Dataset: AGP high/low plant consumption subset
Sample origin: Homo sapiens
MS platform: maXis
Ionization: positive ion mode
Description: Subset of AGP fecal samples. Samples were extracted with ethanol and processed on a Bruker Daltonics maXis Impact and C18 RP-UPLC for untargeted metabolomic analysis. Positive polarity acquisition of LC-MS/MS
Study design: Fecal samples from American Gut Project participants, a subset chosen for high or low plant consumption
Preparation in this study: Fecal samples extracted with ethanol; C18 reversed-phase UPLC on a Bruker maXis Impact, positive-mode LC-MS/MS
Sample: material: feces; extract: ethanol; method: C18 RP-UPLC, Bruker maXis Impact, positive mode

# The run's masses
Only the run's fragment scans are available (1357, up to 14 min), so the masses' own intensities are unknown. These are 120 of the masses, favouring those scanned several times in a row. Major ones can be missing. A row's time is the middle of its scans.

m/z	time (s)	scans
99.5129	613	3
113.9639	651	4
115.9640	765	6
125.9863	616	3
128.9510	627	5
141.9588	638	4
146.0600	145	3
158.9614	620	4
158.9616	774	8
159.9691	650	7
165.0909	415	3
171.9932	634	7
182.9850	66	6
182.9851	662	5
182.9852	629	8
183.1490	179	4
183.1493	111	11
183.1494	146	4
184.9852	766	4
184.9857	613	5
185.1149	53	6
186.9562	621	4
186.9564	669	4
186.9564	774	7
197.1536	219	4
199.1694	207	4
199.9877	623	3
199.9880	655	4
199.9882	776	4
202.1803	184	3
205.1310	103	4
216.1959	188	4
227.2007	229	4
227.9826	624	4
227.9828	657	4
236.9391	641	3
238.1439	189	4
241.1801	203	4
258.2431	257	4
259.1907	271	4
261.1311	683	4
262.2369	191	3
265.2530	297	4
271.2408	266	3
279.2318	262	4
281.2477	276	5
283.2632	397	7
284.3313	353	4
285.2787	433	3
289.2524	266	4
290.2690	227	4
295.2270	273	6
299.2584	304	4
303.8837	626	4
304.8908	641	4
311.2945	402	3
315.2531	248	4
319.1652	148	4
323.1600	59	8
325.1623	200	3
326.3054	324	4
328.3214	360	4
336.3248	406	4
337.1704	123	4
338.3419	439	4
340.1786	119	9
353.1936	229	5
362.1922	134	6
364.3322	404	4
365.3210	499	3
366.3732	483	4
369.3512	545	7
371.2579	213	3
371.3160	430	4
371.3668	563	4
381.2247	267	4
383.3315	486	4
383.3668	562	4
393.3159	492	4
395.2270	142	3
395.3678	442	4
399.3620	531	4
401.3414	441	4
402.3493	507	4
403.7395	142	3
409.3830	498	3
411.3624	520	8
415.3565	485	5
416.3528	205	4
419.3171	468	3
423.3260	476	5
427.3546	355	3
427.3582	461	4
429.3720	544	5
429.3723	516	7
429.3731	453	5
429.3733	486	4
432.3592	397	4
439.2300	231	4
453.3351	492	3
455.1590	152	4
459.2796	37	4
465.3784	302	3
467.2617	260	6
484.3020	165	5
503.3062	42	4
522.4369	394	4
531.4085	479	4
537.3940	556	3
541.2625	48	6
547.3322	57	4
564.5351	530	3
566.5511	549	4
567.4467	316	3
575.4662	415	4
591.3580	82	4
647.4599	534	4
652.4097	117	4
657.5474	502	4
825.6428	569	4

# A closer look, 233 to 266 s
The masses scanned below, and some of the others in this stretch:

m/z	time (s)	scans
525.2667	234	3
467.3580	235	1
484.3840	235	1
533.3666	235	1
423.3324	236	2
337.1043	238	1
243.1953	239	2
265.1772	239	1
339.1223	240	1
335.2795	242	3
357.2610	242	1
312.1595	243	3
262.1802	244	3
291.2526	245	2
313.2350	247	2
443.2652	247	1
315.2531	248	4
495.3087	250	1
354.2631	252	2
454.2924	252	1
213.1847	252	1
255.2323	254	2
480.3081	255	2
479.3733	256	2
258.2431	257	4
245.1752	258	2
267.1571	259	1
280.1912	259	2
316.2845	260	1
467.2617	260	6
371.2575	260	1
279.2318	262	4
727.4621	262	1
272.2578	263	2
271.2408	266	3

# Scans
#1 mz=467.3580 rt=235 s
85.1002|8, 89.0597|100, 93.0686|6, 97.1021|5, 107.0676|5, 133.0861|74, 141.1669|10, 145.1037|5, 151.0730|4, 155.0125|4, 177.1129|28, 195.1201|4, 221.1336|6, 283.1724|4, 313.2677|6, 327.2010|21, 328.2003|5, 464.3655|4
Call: C24H51O8+; most likely C24H50O8 as [M+H]+. No structure assigned. Class: Organooxygen compounds.
Candidates for C24H50O8 [M+H]+, with the chance of each:
- CCCCCCCCCCOCCOCCOCCOCCOCCOCCOCCO (0.47)
- something else (0.53)
Peak assignments:
- 327.2010 = C14H31O8+
- 177.1129 = C8H17O4+
- 133.0861 = C6H13O3+
- 97.1021 = C7H13+
- 89.0597 = C4H9O2+

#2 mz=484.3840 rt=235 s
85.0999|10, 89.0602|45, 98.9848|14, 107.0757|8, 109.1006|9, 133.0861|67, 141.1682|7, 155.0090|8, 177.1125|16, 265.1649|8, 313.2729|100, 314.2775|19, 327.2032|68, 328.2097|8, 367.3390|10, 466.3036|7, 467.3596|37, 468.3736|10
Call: Elutes with scan 1, and the two masses fit one molecule, C24H50O8, as [M+H]+ there and [M+NH4]+ here. So this ion is probably C24H54NO8+.
Candidates for C24H50O8 [M+NH4]+, with the chance of each:
- CCCCCCCCCCOCCOCCOCCOCCOCCOCCOCCO (0.39)
- CCCCCCCCCCC(O)COCCOCCOCCOCCOCCOCCO (0.04)
- CCCCCC(CCCC)OCCOCCOCCOCCOCCOCCOCCO (0.03)
- something else (0.54)
Peak assignments:
- 467.3596 = C24H51O8+ (NH3 lost)
- 327.2032 = C14H31O8+
- 265.1649 = C12H25O6+
- 177.1125 = C8H17O4+
- 133.0861 = C6H13O3+
- 109.1006 = C8H13+
- 89.0602 = C4H9O2+

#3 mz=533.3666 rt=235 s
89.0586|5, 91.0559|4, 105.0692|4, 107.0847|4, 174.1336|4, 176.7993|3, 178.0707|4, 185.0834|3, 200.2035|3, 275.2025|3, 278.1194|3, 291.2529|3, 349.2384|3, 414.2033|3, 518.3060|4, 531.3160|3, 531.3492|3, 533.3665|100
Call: Best ion formula, uncertain: C26H54NaO9+. This ion alone may not settle the call.

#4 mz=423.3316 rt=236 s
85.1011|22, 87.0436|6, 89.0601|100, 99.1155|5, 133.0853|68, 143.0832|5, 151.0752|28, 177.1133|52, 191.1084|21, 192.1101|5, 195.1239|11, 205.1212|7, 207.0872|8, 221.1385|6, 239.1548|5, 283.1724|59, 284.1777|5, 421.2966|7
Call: C22H47O7+; most likely C22H46O7 as [M+H]+. No structure assigned. A better scan would help confirm this.
Candidates for C22H46O7 [M+H]+, with the chance of each:
- CCCCCCCCCCOCCOCCOCCOCCOCCOCCO (0.28)
- OCCCCCCCCCCCCOCCOCCOCCOCCOCCO (0.06)
- CCCCCCCCCCC(O)COCCOCCOCCOCCOCCO (0.03)
- something else (0.63)
Peak assignments:
- 221.1385 = C10H21O5+
- 207.0872 = C8H15O6+
- 177.1133 = C8H17O4+
- 151.0752 = C9H11O2+
- 133.0853 = C6H13O3+
- 89.0601 = C4H9O2+
- 87.0436 = C4H7O2+
- 85.1011 = C6H13+

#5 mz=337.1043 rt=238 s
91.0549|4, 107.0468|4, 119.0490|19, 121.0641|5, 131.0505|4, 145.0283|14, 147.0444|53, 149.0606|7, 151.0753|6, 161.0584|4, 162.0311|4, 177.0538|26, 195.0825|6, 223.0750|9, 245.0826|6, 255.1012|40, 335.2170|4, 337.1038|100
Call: Fragments with one fitting formula: 91.0549 C7H7+.

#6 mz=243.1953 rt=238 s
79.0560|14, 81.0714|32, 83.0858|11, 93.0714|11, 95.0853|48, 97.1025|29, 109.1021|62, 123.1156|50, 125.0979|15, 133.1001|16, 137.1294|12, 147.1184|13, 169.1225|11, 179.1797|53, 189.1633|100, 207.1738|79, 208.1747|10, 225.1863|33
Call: Precursor loses 2 H2O to 207.1738, 3 H2O to 189.1633, CH2O2 + H2O to 179.1797. Tentative formulas, best first: C14H27O3+, score 0.94. Top candidate: [M+H]+ of C14H26O3. Under C14H27O3+: peaks explained: 207.1738 C14H23O+, 189.1633 C14H21+, 179.1797 C13H23+, 169.1225 C10H17O2+, 109.1021 C8H13+, 95.0853 C7H11+, 83.0858 C6H11+.

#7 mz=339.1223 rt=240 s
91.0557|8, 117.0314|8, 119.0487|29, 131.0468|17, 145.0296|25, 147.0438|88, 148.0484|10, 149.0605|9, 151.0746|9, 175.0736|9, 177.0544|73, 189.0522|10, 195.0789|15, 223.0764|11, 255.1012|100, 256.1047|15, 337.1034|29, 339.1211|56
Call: Not annotated.

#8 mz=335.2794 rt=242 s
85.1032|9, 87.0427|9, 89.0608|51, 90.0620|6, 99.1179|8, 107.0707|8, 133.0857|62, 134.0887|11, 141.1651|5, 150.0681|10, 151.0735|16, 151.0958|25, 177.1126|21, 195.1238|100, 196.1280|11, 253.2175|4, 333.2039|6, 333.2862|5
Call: C18H39O5+; most likely C18H38O5 as [M+H]+. No structure assigned. A better scan would help confirm this.
Candidates for C18H38O5 [M+H]+, with the chance of each:
- 2-[2-[2-(2-decoxyethoxy)ethoxy]ethoxy]ethanol, CCCCCCCCCCOCCOCCOCCOCCO (0.29)
- 2-[2-[2-[2-(6-methylnonoxy)ethoxy]ethoxy]ethoxy]ethanol, CCCC(C)CCCCCOCCOCCOCCOCCO (0.04)
- 2-[2-[2-[2-(4-methylnonoxy)ethoxy]ethoxy]ethoxy]ethanol, CCCCCC(C)CCCOCCOCCOCCOCCO (0.04)
- 2-[2-[2-[2-(3-methylnonoxy)ethoxy]ethoxy]ethoxy]ethanol, CCCCCCC(C)CCOCCOCCOCCOCCO (0.03)
- 2-[2-[2-[2-(2-methylnonoxy)ethoxy]ethoxy]ethoxy]ethanol, CCCCCCCC(C)COCCOCCOCCOCCO (0.03)
- something else (0.57)
Peak assignments:
- 253.2175 = C16H29O2+
- 195.1238 = C8H19O5+
- 151.0958 = C6H15O4+
- 107.0707 = C4H11O3+
- 99.1179 = C7H15+

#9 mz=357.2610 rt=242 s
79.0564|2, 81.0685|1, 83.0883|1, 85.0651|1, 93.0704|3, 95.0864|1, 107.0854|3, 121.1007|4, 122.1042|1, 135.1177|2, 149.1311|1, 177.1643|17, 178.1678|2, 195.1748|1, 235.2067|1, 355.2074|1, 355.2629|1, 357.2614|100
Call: Elutes with scan 8, and the two masses fit one molecule, C18H38O5, as [M+H]+ there and [M+Na]+ here. That would make the ion C18H38NaO5+.
Peak assignments:
- 357.2614 = C18H38NaO5+ precursor
- 195.1748 = C13H23O+
- 177.1643 = C13H21+
- 135.1177 = C10H15+
- 121.1007 = C9H13+
- 107.0854 = C8H11+
- 95.0864 = C7H11+
- 93.0704 = C7H9+

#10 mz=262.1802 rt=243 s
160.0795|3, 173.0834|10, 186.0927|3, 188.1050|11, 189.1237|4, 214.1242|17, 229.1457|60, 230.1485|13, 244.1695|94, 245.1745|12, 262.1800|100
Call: Best ion formula, uncertain: C16H24NO2+. A better scan would help confirm this.
Peak assignments:
- 262.1800 = C16H24NO2+ precursor
- 244.1695 = C16H22NO+ (H2O lost)
- 229.1457 = C15H19NO+•
- 173.0834 = C11H11NO+•

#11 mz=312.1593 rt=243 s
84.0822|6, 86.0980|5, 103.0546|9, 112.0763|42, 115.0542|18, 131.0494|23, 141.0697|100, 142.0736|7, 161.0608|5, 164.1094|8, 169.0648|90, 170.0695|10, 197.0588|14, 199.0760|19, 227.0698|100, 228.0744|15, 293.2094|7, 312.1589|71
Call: [M+H]+ of C19H21NO3; best candidate, uncertain: Piperettine, O=C(C=CC=CC=Cc1ccc2c(c1)OCO2)N1CCCCC1.
Candidates for C19H21NO3 [M+H]+, with the chance of each:
- Piperettine, O=C(C=CC=CC=Cc1ccc2c(c1)OCO2)N1CCCCC1 (0.70)
- something else (0.30)
Peak assignments:
- 312.1589 = C19H22NO3+ precursor
- 227.0698 = C14H11O3+ (C5H11N lost)
- 199.0760 = C13H11O2+
- 169.0648 = C12H9O+
- 161.0608 = C10H9O2+
- 141.0697 = C11H9+
- 131.0494 = C9H7O+
- 115.0542 = C9H7+
- 112.0763 = C6H10NO+
- 103.0546 = C8H7+

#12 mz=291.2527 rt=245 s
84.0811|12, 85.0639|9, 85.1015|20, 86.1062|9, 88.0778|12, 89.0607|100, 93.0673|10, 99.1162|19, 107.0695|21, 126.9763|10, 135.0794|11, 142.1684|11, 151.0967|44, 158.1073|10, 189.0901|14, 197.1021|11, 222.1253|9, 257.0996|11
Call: Fragments with one fitting formula: 99.1162 C7H15+, 85.1015 C6H13+, 84.0811 C5H10N+.

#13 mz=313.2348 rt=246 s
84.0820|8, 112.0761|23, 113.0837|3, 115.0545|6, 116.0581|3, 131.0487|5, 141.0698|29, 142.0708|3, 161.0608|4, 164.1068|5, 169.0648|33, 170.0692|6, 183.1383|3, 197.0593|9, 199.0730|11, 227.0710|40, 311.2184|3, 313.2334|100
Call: Fragments with one fitting formula: 112.0761 C6H10NO+.

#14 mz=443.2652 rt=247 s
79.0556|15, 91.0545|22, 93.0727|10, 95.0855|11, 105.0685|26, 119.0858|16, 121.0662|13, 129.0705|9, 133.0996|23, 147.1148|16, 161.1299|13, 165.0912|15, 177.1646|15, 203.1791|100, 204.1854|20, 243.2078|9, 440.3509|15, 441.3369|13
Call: Best ion formula, uncertain: C23H39O8+. A better scan would help confirm this.
Candidates for C23H38O8 [M+H]+, with the chance of each:
- Cochliobolin E, CC(=O)OCC1C2C(COC3OC(CO)C(O)C(O)C3O)=C(C)C1(C)CCC2C(C)C (0.13)
- something else (0.87)
Peak assignments:
- 203.1791 = C15H23+
- 177.1646 = C13H21+
- 165.0912 = C10H13O2+
- 129.0705 = C10H9+
- 119.0858 = C9H11+
- 95.0855 = C7H11+
- 91.0545 = C7H7+

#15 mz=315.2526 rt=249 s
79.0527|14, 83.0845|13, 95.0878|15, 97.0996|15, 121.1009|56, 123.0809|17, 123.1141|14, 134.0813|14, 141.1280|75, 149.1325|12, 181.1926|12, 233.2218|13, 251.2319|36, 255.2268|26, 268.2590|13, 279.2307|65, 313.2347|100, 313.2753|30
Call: Best ion formula, uncertain: C18H35O4+. A better scan would help confirm this.

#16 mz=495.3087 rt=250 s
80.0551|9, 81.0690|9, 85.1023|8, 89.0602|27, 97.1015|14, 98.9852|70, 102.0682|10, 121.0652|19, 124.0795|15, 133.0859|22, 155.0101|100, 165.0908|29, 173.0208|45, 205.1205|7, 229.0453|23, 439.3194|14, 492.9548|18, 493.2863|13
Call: Best ion formula, uncertain: C24H48O8P+.
Peak assignments:
- 439.3194 = C22H48O6P+ (C2O2 lost)
- 173.0208 = C3H10O6P+
- 165.0908 = C10H13O2+
- 155.0101 = C3H8O5P+
- 133.0859 = C6H13O3+
- 121.0652 = C8H9O+
- 98.9852 = H4O4P+
- 97.1015 = C7H13+
- 89.0602 = C4H9O2+
- 81.0690 = C6H9+

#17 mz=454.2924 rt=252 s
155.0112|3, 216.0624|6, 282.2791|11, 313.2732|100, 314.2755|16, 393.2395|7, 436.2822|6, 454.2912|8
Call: Fragments are those of a lysophosphatidylethanolamine. Mass fits LPE 16:0, C21H44NO7P, as [M+H]+.
Peak assignments:
- 454.2912 = C21H45NO7P+ precursor
- 436.2822 = C21H43NO6P+ (H2O lost)
- 393.2395 = C19H38O6P+ (C2H7NO lost)
- 313.2732 = C19H37O3+
- 282.2791 = C18H36NO+
- 216.0624 = C5H15NO6P+

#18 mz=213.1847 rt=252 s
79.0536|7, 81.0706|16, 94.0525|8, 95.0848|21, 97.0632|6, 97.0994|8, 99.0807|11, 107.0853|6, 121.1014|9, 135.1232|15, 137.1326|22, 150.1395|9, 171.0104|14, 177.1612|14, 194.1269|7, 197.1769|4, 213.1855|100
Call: Ion formula C13H25O2+; adduct and structure open.
Peak assignments:
- 213.1855 = C13H25O2+ precursor
- 137.1326 = C10H17+ (C3H8O2 lost)
- 107.0853 = C8H11+
- 99.0807 = C6H11O+
- 95.0848 = C7H11+
- 81.0706 = C6H9+
- 79.0536 = C6H7+

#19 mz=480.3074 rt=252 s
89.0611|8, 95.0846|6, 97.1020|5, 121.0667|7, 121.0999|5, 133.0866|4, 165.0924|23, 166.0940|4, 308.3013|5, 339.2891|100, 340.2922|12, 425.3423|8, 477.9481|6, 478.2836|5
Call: Fragments are those of a lysophosphatidylethanolamine. Mass fits LPE 18:1, C23H46NO7P, as [M+H]+. Double-bond position and branching are not determined.
Peak assignments:
- 339.2891 = C21H39O3+
- 133.0866 = C6H13O3+
- 97.1020 = C7H13+
- 95.0846 = C7H11+

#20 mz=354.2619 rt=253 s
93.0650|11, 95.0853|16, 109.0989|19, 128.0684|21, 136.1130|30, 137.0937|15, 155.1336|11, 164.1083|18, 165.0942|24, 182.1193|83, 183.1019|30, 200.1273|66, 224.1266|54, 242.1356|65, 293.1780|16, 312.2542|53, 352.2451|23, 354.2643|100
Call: Best ion formula, uncertain: C20H36NO4+. A better scan would help confirm this.

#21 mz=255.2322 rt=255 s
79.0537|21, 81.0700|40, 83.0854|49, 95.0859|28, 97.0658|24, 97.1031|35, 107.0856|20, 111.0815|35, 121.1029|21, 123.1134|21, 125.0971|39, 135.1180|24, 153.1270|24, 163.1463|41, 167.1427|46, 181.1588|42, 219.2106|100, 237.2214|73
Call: Ion formula C16H31O2+; adduct and structure open.
Peak assignments:
- 237.2214 = C16H29O+ (H2O lost)
- 219.2106 = C16H27+ (2 H2O lost)
- 181.1588 = C12H21O+ (C4H10O lost)
- 167.1427 = C11H19O+ (C5H12O lost)
- 153.1270 = C10H17O+
- 125.0971 = C8H13O+
- 111.0815 = C7H11O+
- 107.0856 = C8H11+
- 97.0658 = C6H9O+
- 95.0859 = C7H11+
- 83.0854 = C6H11+
- 81.0700 = C6H9+
- 79.0537 = C6H7+

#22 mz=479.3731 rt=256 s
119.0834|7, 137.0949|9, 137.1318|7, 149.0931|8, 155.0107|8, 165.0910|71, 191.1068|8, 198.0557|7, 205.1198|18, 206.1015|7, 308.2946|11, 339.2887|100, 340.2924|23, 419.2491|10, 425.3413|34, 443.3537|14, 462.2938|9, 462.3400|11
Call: C29H51O5+; most likely C29H50O5 as [M+H]+. No structure assigned. A better scan would help confirm this.
Candidates for C29H50O5 [M+H]+, with the chance of each:
- Cc1c(C)c2c(c(C)c1O)CCC(C)(CCCC(C)CCCC(C)(O)CCC(O)C(C)(C)O)O2 (0.26)
- Cc1c(C)c2c(c(C)c1O)CCC(C)(CCCC(CO)CCCC(CO)CCCC(C)CO)O2 (0.06)
- CCC(O)C(O)CCC(C)(O)CCCC(C)CCCC1(C)CCc2c(C)c(O)c(C)c(C)c2O1 (0.05)
- something else (0.63)
Peak assignments:
- 443.3537 = C29H47O3+ (2 H2O lost)
- 425.3413 = C29H45O2+ (3 H2O lost)
- 339.2887 = C21H39O3+
- 191.1068 = C12H15O2+
- 165.0910 = C10H13O2+
- 137.1318 = C10H17+

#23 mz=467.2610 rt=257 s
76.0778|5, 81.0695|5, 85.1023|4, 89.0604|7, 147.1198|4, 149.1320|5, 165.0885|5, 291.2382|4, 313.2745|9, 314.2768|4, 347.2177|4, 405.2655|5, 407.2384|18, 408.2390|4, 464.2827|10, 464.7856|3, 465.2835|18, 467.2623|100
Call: Best ion formula, uncertain: C23H40NaO8+.

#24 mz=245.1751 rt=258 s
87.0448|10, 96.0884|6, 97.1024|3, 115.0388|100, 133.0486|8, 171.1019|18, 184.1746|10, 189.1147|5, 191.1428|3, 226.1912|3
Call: Tentative formulas, best first: C13H25O4+, score 0.71. Top candidate: [M+H]+ of C13H24O4. Under C13H25O4+: assigned product ions: 171.1019 C9H15O3+, 115.0388 C5H7O3+, 87.0448 C4H7O2+.

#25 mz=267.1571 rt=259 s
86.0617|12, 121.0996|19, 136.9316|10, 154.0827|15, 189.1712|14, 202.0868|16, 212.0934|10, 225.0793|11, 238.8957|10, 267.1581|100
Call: Ion formula C13H24NaO4+; adduct and structure open. This ion alone may not settle the call.

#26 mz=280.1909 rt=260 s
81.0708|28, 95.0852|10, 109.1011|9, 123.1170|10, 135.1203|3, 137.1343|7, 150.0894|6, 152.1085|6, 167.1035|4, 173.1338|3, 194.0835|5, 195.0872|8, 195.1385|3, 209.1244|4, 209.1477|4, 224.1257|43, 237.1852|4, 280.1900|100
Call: Ion formula C16H26NO3+; adduct and structure open. A better scan would help confirm this.

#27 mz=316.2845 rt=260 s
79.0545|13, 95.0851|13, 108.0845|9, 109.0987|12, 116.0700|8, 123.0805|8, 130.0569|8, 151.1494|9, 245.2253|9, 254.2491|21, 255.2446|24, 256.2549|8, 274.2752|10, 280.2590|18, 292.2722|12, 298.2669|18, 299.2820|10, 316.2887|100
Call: Precursor loses C2H2O to 274.2752. Fragments with one fitting formula: 116.0700 C5H10NO2+, 95.0851 C7H11+, 79.0545 C6H7+.

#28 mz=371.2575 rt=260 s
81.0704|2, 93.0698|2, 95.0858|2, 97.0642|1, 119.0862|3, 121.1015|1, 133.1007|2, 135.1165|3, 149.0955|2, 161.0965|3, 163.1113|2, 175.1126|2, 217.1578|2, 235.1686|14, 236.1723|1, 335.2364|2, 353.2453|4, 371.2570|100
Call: Likely 3-oxochola-4,6-dien-24-oate, CC(CCC(=O)O)C1CCC2C3C=CC4=CC(=O)CCC4(C)C3CCC12C (C24H34O3, [M+H]+).
Candidates for C24H34O3 [M+H]+, with the chance of each:
- 3-oxochola-4,6-dien-24-oate, CC(CCC(=O)O)C1CCC2C3C=CC4=CC(=O)CCC4(C)C3CCC12C (0.86)
- C=CCC1CC2=CC(=O)CCC2(C)C2CCC3(C)C(CC(=O)O)CCC3C12 (0.03)
- something else (0.11)
Peak assignments:
- 371.2570 = C24H35O3+ precursor
- 335.2364 = C24H31O+ (2 H2O lost)
- 235.1686 = C15H23O2+
- 175.1126 = C12H15O+
- 163.1113 = C11H15O+
- 161.0965 = C11H13O+
- 149.0955 = C10H13O+
- 135.1165 = C10H15+
- 133.1007 = C10H13+
- 121.1015 = C9H13+
- 119.0862 = C9H11+
- 97.0642 = C6H9O+
- 95.0858 = C7H11+
- 93.0698 = C7H9+
- 81.0704 = C6H9+

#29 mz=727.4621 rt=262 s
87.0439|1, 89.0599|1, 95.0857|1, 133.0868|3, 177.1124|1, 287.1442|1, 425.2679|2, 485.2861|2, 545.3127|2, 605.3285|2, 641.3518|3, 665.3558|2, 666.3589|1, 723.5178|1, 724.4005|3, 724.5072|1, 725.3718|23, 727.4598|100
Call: Fragments with one fitting formula: 133.0868 C6H13O3+, 95.0857 C7H11+, 89.0599 C4H9O2+, 87.0439 C4H7O2+.

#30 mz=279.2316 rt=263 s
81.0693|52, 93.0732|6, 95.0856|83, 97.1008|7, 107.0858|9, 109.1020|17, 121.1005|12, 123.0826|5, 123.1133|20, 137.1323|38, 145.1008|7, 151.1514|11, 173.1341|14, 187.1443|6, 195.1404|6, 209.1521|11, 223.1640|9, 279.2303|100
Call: Tentative formulas, best first: C18H31O2+, score 0.93. Under C18H31O2+: assigned product ions: 145.1008 C11H13+, 137.1323 C10H17+, 121.1005 C9H13+, 109.1020 C8H13+, 107.0858 C8H11+, 97.1008 C7H13+, 95.0856 C7H11+, 81.0693 C6H9+.

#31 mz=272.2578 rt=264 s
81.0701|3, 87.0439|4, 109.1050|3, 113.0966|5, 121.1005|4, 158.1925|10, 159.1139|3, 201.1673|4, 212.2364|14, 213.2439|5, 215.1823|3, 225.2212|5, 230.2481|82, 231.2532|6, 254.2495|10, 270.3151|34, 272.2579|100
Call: Ion formula C16H34NO2+; adduct and structure open. A better scan would help confirm this.
Peak assignments:
- 272.2579 = C16H34NO2+ precursor
- 230.2481 = C14H32NO+ (C2H2O lost)
- 225.2212 = C15H29O+ (CH5NO lost)
- 212.2364 = C14H30N+ (C2H4O2 lost)
- 121.1005 = C9H13+
- 113.0966 = C7H13O+
- 87.0439 = C4H7O2+

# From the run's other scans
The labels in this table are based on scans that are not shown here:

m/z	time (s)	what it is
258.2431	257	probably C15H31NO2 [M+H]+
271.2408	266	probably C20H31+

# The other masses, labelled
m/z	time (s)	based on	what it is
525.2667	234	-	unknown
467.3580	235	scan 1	probably C24H50O8 [M+H]+
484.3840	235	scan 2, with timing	probably [M+NH4]+ of the molecule that gives 467.3580 (C24H50O8)
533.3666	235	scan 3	tentatively C26H54NaO9+
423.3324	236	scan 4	probably C22H46O7 [M+H]+
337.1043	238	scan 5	unknown
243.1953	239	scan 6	unknown
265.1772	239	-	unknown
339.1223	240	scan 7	unknown
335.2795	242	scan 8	probably C18H38O5 [M+H]+
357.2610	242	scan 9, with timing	probably [M+Na]+ of the molecule that gives 335.2795 (C18H38O5)
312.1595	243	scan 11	tentatively Piperettine, C19H21NO3 [M+H]+
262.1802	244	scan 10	tentatively C16H24NO2+
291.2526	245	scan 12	unknown
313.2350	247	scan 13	unknown
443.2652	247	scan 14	tentatively C23H39O8+
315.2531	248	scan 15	tentatively C18H35O4+
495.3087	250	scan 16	tentatively C24H48O8P+
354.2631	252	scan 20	tentatively C20H36NO4+
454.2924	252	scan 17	LPE 16:0, C21H44NO7P [M+H]+
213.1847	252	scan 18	C13H25O2+
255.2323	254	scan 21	C16H31O2+
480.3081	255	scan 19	LPE 18:1, C23H46NO7P [M+H]+
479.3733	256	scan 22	probably C29H50O5 [M+H]+
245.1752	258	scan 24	unknown
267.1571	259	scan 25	probably C13H24NaO4+
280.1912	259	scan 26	probably C16H26NO3+
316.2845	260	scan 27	unknown
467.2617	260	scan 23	tentatively C23H40NaO8+
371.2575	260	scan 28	likely 3-oxochola-4,6-dien-24-oate, C24H34O3 [M+H]+
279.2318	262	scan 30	unknown
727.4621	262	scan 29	unknown
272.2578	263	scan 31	probably C16H34NO2+

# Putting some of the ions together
- At 235 s, 2 masses probably come from one molecule, C24H50O8: 467.3580 [M+H]+ and 484.3840 [M+NH4]+.
- At 242 s, 2 masses probably come from one molecule, C18H38O5: 335.2795 [M+H]+ and 357.2610 [M+Na]+.